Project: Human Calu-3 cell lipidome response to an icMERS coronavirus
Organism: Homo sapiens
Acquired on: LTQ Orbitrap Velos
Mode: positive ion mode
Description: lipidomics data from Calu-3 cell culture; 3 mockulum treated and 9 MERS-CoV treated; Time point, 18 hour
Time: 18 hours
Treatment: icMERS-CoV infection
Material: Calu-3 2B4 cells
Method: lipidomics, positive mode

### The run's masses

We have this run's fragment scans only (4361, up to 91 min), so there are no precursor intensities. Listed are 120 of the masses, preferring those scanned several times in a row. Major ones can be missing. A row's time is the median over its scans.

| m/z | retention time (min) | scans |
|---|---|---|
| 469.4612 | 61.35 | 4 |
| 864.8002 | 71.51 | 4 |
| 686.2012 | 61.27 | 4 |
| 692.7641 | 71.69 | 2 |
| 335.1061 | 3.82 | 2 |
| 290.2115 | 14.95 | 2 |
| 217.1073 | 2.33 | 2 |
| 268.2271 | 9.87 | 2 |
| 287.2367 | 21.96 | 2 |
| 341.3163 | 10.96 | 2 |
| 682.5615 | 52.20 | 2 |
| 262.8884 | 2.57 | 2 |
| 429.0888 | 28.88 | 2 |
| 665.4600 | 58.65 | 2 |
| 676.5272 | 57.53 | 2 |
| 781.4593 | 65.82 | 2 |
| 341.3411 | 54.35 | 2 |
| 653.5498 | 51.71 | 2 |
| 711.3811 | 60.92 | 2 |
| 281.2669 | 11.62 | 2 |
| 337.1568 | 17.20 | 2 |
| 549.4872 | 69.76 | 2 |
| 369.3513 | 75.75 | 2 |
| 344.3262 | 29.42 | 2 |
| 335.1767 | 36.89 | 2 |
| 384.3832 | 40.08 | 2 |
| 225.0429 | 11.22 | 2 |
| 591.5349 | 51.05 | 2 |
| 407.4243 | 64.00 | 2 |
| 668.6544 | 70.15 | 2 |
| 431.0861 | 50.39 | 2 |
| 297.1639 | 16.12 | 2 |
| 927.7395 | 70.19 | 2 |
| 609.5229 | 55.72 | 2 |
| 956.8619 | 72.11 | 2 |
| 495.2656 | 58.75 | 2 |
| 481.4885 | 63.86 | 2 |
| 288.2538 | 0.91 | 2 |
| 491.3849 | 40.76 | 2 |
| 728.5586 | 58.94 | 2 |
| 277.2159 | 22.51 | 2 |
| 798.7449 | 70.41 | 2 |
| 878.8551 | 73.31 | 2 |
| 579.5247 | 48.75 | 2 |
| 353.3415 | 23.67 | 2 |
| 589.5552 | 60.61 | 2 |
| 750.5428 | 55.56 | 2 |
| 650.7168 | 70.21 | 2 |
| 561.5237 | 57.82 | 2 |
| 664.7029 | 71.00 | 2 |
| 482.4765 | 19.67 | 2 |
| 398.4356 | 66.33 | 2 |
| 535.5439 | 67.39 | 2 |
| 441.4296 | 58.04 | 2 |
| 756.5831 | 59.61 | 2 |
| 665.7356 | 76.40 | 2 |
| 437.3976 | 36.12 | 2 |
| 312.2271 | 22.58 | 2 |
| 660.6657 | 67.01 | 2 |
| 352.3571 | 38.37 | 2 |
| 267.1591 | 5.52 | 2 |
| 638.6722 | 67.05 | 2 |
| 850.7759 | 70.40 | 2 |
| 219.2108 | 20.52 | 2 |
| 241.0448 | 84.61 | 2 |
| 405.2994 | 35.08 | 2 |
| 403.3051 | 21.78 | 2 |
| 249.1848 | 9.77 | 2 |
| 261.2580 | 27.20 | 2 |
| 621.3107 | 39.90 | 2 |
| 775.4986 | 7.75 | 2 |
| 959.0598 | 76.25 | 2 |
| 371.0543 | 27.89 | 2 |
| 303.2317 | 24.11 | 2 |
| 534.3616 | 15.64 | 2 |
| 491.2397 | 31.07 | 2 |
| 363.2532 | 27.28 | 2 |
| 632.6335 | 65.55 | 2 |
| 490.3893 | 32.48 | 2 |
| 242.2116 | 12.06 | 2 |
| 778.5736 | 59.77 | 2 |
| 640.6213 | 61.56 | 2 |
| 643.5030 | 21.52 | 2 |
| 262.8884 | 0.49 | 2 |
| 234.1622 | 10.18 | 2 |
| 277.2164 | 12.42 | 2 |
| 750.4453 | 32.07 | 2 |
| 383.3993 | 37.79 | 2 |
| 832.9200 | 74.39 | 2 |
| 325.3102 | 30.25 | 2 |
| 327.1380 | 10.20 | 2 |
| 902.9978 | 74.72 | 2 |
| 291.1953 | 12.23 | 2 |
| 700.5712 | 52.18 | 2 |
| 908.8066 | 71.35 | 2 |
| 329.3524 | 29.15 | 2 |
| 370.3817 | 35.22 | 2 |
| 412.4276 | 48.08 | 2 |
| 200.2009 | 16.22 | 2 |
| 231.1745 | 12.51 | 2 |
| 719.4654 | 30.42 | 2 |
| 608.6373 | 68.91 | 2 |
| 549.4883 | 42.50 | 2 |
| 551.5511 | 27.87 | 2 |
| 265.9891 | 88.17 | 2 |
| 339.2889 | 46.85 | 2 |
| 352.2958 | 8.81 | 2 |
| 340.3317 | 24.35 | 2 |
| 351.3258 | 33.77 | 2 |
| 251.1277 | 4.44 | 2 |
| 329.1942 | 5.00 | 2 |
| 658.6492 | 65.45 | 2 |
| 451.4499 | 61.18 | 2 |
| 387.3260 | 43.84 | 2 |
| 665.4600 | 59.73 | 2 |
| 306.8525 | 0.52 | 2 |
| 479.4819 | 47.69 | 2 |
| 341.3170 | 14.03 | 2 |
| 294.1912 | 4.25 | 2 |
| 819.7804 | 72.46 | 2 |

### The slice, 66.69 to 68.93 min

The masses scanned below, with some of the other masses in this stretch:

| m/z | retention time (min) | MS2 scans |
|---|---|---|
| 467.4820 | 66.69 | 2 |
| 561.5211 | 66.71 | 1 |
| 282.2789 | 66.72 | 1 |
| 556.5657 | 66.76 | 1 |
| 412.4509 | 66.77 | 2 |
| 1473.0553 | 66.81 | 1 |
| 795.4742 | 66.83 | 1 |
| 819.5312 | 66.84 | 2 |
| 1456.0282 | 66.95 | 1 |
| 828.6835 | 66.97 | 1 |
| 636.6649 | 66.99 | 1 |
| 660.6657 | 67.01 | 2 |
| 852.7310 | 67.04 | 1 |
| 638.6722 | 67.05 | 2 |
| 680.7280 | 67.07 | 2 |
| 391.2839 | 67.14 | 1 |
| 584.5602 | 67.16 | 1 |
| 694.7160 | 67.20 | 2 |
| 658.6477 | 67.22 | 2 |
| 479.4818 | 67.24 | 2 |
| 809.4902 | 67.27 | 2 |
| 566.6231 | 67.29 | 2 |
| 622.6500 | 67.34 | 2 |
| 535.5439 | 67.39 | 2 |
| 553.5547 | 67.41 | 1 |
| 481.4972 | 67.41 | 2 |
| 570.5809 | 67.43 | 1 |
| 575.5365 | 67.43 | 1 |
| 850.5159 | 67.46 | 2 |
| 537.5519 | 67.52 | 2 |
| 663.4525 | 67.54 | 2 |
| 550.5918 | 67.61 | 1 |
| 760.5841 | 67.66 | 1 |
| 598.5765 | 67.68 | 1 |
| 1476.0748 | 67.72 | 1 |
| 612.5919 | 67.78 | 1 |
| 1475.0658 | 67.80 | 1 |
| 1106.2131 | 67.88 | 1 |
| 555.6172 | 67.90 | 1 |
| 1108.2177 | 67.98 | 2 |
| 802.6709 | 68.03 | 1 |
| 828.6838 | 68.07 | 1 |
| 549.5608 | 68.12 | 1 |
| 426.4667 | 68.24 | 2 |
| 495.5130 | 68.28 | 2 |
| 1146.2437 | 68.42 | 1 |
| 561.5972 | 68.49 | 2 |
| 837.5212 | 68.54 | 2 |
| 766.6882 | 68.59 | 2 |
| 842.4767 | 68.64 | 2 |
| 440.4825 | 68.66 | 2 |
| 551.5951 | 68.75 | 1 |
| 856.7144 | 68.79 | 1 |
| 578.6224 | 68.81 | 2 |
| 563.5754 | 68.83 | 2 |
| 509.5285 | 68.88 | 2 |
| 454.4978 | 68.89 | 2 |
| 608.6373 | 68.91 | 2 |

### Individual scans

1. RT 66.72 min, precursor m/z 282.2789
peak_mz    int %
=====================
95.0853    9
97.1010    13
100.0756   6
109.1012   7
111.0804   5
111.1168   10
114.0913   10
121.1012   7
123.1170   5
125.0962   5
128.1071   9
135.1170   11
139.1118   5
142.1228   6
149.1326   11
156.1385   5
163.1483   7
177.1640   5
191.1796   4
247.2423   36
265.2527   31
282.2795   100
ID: A weak lead: FA 18:1 amide, C18H35NO, [M+H]+. Estimated probability 0.61.
Annotated peaks: m/z 282.2795 C18H36NO+ (precursor); m/z 265.2527 C18H33O+ (loss of NH3); m/z 247.2423 C18H31+ (loss of H2O + NH3); m/z 156.1385 C9H18NO+; m/z 149.1326 C11H17+; m/z 142.1228 C8H16NO+; m/z 139.1118 C9H15O+; m/z 135.1170 C10H15+; m/z 128.1071 C7H14NO+; m/z 125.0962 C8H13O+; m/z 123.1170 C9H15+; m/z 121.1012 C9H13+; m/z 114.0913 C6H12NO+; m/z 111.1168 C8H15+; m/z 111.0804 C7H11O+; m/z 109.1012 C8H13+; m/z 100.0756 C5H10NO+; m/z 97.1010 C7H13+; m/z 95.0853 C7H11+

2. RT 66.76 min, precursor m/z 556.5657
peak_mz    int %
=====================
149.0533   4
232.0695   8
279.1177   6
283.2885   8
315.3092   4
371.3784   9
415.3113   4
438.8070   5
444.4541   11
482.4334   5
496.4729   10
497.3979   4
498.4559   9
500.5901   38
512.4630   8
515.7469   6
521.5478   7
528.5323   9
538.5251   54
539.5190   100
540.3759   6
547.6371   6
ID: Ion formula probably C35H74NO3+. Much of the strong signal is not assigned to this ion.

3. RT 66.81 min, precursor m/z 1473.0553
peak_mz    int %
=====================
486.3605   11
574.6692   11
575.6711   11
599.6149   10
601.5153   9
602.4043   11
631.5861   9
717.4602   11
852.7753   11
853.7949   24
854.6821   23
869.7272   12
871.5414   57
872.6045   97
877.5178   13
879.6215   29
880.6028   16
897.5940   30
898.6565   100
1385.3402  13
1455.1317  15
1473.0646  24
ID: Ion formula probably C81H152NO17P2+. A better scan would help confirm this. Much of the strong signal is not assigned to this ion.

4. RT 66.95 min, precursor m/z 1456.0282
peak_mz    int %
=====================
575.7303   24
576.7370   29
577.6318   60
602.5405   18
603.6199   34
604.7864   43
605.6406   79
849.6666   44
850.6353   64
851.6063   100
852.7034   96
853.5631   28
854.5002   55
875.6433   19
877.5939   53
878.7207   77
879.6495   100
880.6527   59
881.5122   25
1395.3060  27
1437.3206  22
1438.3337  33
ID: Ion formula probably C81H149O17P2+. This ion alone may not settle the call. Much of the strong signal is not assigned to this ion.

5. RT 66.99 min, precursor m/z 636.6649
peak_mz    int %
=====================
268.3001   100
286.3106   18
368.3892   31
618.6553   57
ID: Tentatively N-[(2S,3R)-3-hydroxyoctadecan-2-yl]tetracosanamide, CCCCCCCCCCCCCCCCCCCCCCCC(=O)NC(C)C(O)CCCCCCCCCCCCCCC or a related isomer (C42H85NO2, [M+H]+). Estimated probability 0.53.
Annotated peaks: m/z 618.6553 C42H84NO+ (loss of H2O); m/z 368.3892 C24H50NO+; m/z 286.3106 C18H40NO+; m/z 268.3001 C18H38N+

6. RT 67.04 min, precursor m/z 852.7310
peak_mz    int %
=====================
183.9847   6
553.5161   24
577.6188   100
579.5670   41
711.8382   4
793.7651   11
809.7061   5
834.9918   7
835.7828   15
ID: Ion formula probably C51H98NO8+. A better scan would help confirm this.

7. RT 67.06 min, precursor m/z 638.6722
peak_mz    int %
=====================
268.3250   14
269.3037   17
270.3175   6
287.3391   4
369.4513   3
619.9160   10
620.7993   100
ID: Ion formula C42H86NO2+; adduct and structure open. What was isolated is the M+2 isotope of that ion.

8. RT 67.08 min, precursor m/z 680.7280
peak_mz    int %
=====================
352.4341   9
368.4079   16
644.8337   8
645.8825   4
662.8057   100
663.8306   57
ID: Reads as inorganic or metal-containing ion. Estimated probability 0.65.

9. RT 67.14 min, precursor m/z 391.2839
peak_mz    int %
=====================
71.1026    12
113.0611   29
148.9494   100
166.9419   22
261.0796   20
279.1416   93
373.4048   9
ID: Ion formula probably C24H39O4+. A better scan would help confirm this. Much of the strong signal is not assigned to this ion.

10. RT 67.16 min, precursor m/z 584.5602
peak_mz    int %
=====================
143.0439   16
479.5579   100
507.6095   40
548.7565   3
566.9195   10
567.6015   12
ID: Ion formula probably C36H74NO4+. A better scan would help confirm this.

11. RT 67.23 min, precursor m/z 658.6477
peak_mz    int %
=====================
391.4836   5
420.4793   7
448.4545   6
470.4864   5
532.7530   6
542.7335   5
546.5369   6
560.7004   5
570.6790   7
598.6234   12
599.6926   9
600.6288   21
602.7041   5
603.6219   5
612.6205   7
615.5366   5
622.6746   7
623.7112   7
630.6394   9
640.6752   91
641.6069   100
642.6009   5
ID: Reads as inorganic or metal-containing ion. Estimated probability 0.65.

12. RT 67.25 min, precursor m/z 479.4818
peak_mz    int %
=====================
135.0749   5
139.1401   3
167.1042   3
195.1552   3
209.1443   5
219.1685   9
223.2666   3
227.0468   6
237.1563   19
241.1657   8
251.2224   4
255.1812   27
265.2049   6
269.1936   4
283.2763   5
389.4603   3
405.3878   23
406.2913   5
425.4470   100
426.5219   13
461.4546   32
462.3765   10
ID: Ion formula probably C32H63O2+. A better scan would help confirm this.

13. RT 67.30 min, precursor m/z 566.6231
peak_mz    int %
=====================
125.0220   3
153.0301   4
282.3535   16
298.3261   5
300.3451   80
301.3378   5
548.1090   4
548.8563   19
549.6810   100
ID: Ion formula probably C38H80NO+. A better scan would help confirm this. Much of the strong signal is not assigned to this ion.

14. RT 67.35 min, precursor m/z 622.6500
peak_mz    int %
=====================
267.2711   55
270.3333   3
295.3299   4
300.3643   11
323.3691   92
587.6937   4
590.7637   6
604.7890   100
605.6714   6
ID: Ion formula probably C41H84NO2+. A better scan would help confirm this. Much of the strong signal is not assigned to this ion.

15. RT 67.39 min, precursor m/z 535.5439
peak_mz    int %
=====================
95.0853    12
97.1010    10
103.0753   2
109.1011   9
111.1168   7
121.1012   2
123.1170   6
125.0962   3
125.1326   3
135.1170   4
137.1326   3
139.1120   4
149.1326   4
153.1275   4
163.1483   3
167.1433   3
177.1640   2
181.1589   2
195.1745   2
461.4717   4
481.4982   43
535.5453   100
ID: Reads as inorganic or metal-containing ion. A better scan would help confirm this. Estimated probability 0.77.

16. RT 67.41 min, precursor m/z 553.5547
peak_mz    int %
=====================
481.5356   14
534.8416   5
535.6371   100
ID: Reads as inorganic or metal-containing ion. Estimated probability 0.65.

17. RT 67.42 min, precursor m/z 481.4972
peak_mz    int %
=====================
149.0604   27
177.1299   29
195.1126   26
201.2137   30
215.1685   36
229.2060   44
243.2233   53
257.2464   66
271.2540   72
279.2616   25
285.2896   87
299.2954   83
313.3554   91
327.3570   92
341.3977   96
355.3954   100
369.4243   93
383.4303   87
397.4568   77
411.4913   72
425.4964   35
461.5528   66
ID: Ion formula probably C32H65O2+. A better scan would help confirm this. Much of the strong signal is not assigned to this ion.

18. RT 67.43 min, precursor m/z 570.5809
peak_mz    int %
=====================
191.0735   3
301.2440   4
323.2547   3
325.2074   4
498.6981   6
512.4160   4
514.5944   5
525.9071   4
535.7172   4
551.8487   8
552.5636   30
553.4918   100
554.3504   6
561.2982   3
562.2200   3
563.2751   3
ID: Ion formula C36H76NO3+; adduct and structure open. A better scan would help confirm this.

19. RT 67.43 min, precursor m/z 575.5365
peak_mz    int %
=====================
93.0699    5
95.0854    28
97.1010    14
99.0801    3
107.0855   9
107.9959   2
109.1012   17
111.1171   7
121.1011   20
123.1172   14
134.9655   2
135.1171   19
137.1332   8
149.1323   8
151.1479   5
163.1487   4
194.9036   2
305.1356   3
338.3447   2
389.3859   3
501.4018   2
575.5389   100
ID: Ion formula probably C36H72NaO3+. This ion alone may not settle the call. Estimated probability 0.74.
Annotated peaks: m/z 575.5389 C36H72NaO3+ (precursor); m/z 163.1487 C12H19+; m/z 151.1479 C11H19+; m/z 149.1323 C11H17+; m/z 137.1332 C10H17+; m/z 135.1171 C10H15+; m/z 123.1172 C9H15+; m/z 121.1011 C9H13+; m/z 111.1171 C8H15+; m/z 109.1012 C8H13+; m/z 107.0855 C8H11+; m/z 99.0801 C6H11O+; m/z 97.1010 C7H13+; m/z 95.0854 C7H11+; m/z 93.0699 C7H9+

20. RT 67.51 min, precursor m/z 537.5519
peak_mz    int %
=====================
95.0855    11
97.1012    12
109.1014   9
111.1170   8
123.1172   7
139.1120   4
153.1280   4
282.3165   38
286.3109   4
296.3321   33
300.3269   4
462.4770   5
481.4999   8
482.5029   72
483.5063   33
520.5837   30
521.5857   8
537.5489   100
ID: By mass alone: 153.1280 C10H17O+, 139.1120 C9H15O+, 123.1172 C9H15+, 111.1170 C8H15+, 109.1014 C8H13+, 97.1012 C7H13+, 95.0855 C7H11+. Formula: undetermined. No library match.

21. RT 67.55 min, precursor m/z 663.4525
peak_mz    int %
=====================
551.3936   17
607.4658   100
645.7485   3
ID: [M+H]+ of C42H63O4P, probably Tris(2,4-di-tert-butylphenyl)phosphate, CC(C)(C)c1ccc(OP(=O)(Oc2ccc(C(C)(C)C)cc2C(C)(C)C)Oc2ccc(C(C)(C)C)cc2C(C)(C)C)c(C(C)(C)C)c1. A better scan would help confirm this. Estimated probability 0.74.
Possible structures for C42H63O4P [M+H]+ (probability): Tris(2,4-di-tert-butylphenyl)phosphate, CC(C)(C)c1ccc(OP(=O)(Oc2ccc(C(C)(C)C)cc2C(C)(C)C)Oc2ccc(C(C)(C)C)cc2C(C)(C)C)c(C(C)(C)C)c1 0.74; tris(3,5-ditert-butylphenyl) phosphate, CC(C)(C)c1cc(OP(=O)(Oc2cc(C(C)(C)C)cc(C(C)(C)C)c2)Oc2cc(C(C)(C)C)cc(C(C)(C)C)c2)cc(C(C)(C)C)c1 0.04; not listed 0.22

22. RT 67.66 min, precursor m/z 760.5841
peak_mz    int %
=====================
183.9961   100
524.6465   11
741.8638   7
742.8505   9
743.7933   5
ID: Ion formula C42H83NO8P+; adduct and structure open. A better scan would help confirm this.

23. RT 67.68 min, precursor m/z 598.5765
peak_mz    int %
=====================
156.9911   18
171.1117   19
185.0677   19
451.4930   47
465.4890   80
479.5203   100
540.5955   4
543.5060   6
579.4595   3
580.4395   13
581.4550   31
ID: Ion formula probably C37H76NO4+. Estimated probability 0.74.
Annotated peaks: m/z 479.5203 C33H67O+

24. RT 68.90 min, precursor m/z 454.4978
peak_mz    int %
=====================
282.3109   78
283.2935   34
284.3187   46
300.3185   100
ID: Ion formula C30H64NO+; adduct and structure open. A better scan would help confirm this. Much of the strong signal is not assigned to this ion.

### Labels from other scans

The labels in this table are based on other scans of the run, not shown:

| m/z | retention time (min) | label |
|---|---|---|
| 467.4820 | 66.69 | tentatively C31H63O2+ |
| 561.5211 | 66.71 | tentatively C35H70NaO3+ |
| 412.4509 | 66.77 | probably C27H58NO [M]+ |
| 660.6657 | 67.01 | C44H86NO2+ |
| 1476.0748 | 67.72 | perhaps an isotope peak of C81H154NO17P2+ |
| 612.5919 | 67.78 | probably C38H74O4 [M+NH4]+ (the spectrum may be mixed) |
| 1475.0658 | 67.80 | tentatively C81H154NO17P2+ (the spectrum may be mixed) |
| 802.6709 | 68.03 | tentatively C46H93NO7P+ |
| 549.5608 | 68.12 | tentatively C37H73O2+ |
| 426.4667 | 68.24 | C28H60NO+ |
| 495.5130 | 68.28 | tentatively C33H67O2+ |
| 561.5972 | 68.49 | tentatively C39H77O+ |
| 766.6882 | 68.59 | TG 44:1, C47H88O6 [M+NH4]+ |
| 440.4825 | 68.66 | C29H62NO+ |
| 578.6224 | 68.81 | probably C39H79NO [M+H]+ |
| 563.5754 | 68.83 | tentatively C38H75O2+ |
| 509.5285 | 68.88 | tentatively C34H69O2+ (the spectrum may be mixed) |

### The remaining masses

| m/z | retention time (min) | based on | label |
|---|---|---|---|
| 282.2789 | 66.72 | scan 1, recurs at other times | tentatively FA 18:1 amide, C18H35NO [M+H]+, usually a lab contaminant (perhaps background, or a peak's tail) |
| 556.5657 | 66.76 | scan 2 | tentatively C35H74NO3+ (the spectrum may be mixed) |
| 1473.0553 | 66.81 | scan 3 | tentatively C81H152NO17P2+ (the spectrum may be mixed) |
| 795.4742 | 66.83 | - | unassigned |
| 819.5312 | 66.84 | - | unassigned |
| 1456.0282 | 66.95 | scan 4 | tentatively C81H149O17P2+ (the spectrum may be mixed) |
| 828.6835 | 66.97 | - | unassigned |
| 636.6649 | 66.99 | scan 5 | tentatively N-[(2S,3R)-3-hydroxyoctadecan-2-yl]tetracosanamide or an isomer, C42H85NO2 [M+H]+ |
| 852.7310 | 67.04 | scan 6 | tentatively C51H98NO8+ |
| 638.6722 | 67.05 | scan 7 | perhaps an isotope peak of C42H86NO2+ |
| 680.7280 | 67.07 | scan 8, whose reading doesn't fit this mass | unassigned |
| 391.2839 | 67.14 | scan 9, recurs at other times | tentatively C24H39O4+ (the spectrum may be mixed) (perhaps background, or a peak's tail) |
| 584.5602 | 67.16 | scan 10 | tentatively C36H74NO4+ |
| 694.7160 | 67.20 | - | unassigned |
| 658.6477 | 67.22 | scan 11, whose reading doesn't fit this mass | unassigned |
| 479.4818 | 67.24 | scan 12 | tentatively C32H63O2+ |
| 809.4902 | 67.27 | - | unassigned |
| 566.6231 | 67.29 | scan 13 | tentatively C38H80NO+ (the spectrum may be mixed) |
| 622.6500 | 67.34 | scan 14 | tentatively C41H84NO2+ (the spectrum may be mixed) |
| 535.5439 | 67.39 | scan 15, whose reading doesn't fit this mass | unassigned |
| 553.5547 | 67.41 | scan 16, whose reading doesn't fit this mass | unassigned |
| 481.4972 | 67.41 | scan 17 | tentatively C32H65O2+ (the spectrum may be mixed) |
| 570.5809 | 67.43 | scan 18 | probably C36H76NO3+ |
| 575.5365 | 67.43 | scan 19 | tentatively C36H72NaO3+ |
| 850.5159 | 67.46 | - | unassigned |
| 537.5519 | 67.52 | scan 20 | unassigned |
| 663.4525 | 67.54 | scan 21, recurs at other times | likely Tris(2,4-di-tert-butylphenyl)phosphate, C42H63O4P [M+H]+, usually a lab contaminant (perhaps background, or a peak's tail) |
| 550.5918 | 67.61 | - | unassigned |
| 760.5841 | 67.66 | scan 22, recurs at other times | probably C42H83NO8P+ (perhaps background, or a peak's tail) |
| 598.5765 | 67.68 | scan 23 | tentatively C37H76NO4+ |
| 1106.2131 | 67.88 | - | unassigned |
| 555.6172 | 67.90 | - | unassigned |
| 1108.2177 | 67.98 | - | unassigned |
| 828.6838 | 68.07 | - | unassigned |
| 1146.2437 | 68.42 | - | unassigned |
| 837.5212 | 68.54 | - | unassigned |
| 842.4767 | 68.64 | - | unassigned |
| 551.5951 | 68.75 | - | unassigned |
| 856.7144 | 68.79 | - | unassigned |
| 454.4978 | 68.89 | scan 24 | probably C30H64NO+ (the spectrum may be mixed) |
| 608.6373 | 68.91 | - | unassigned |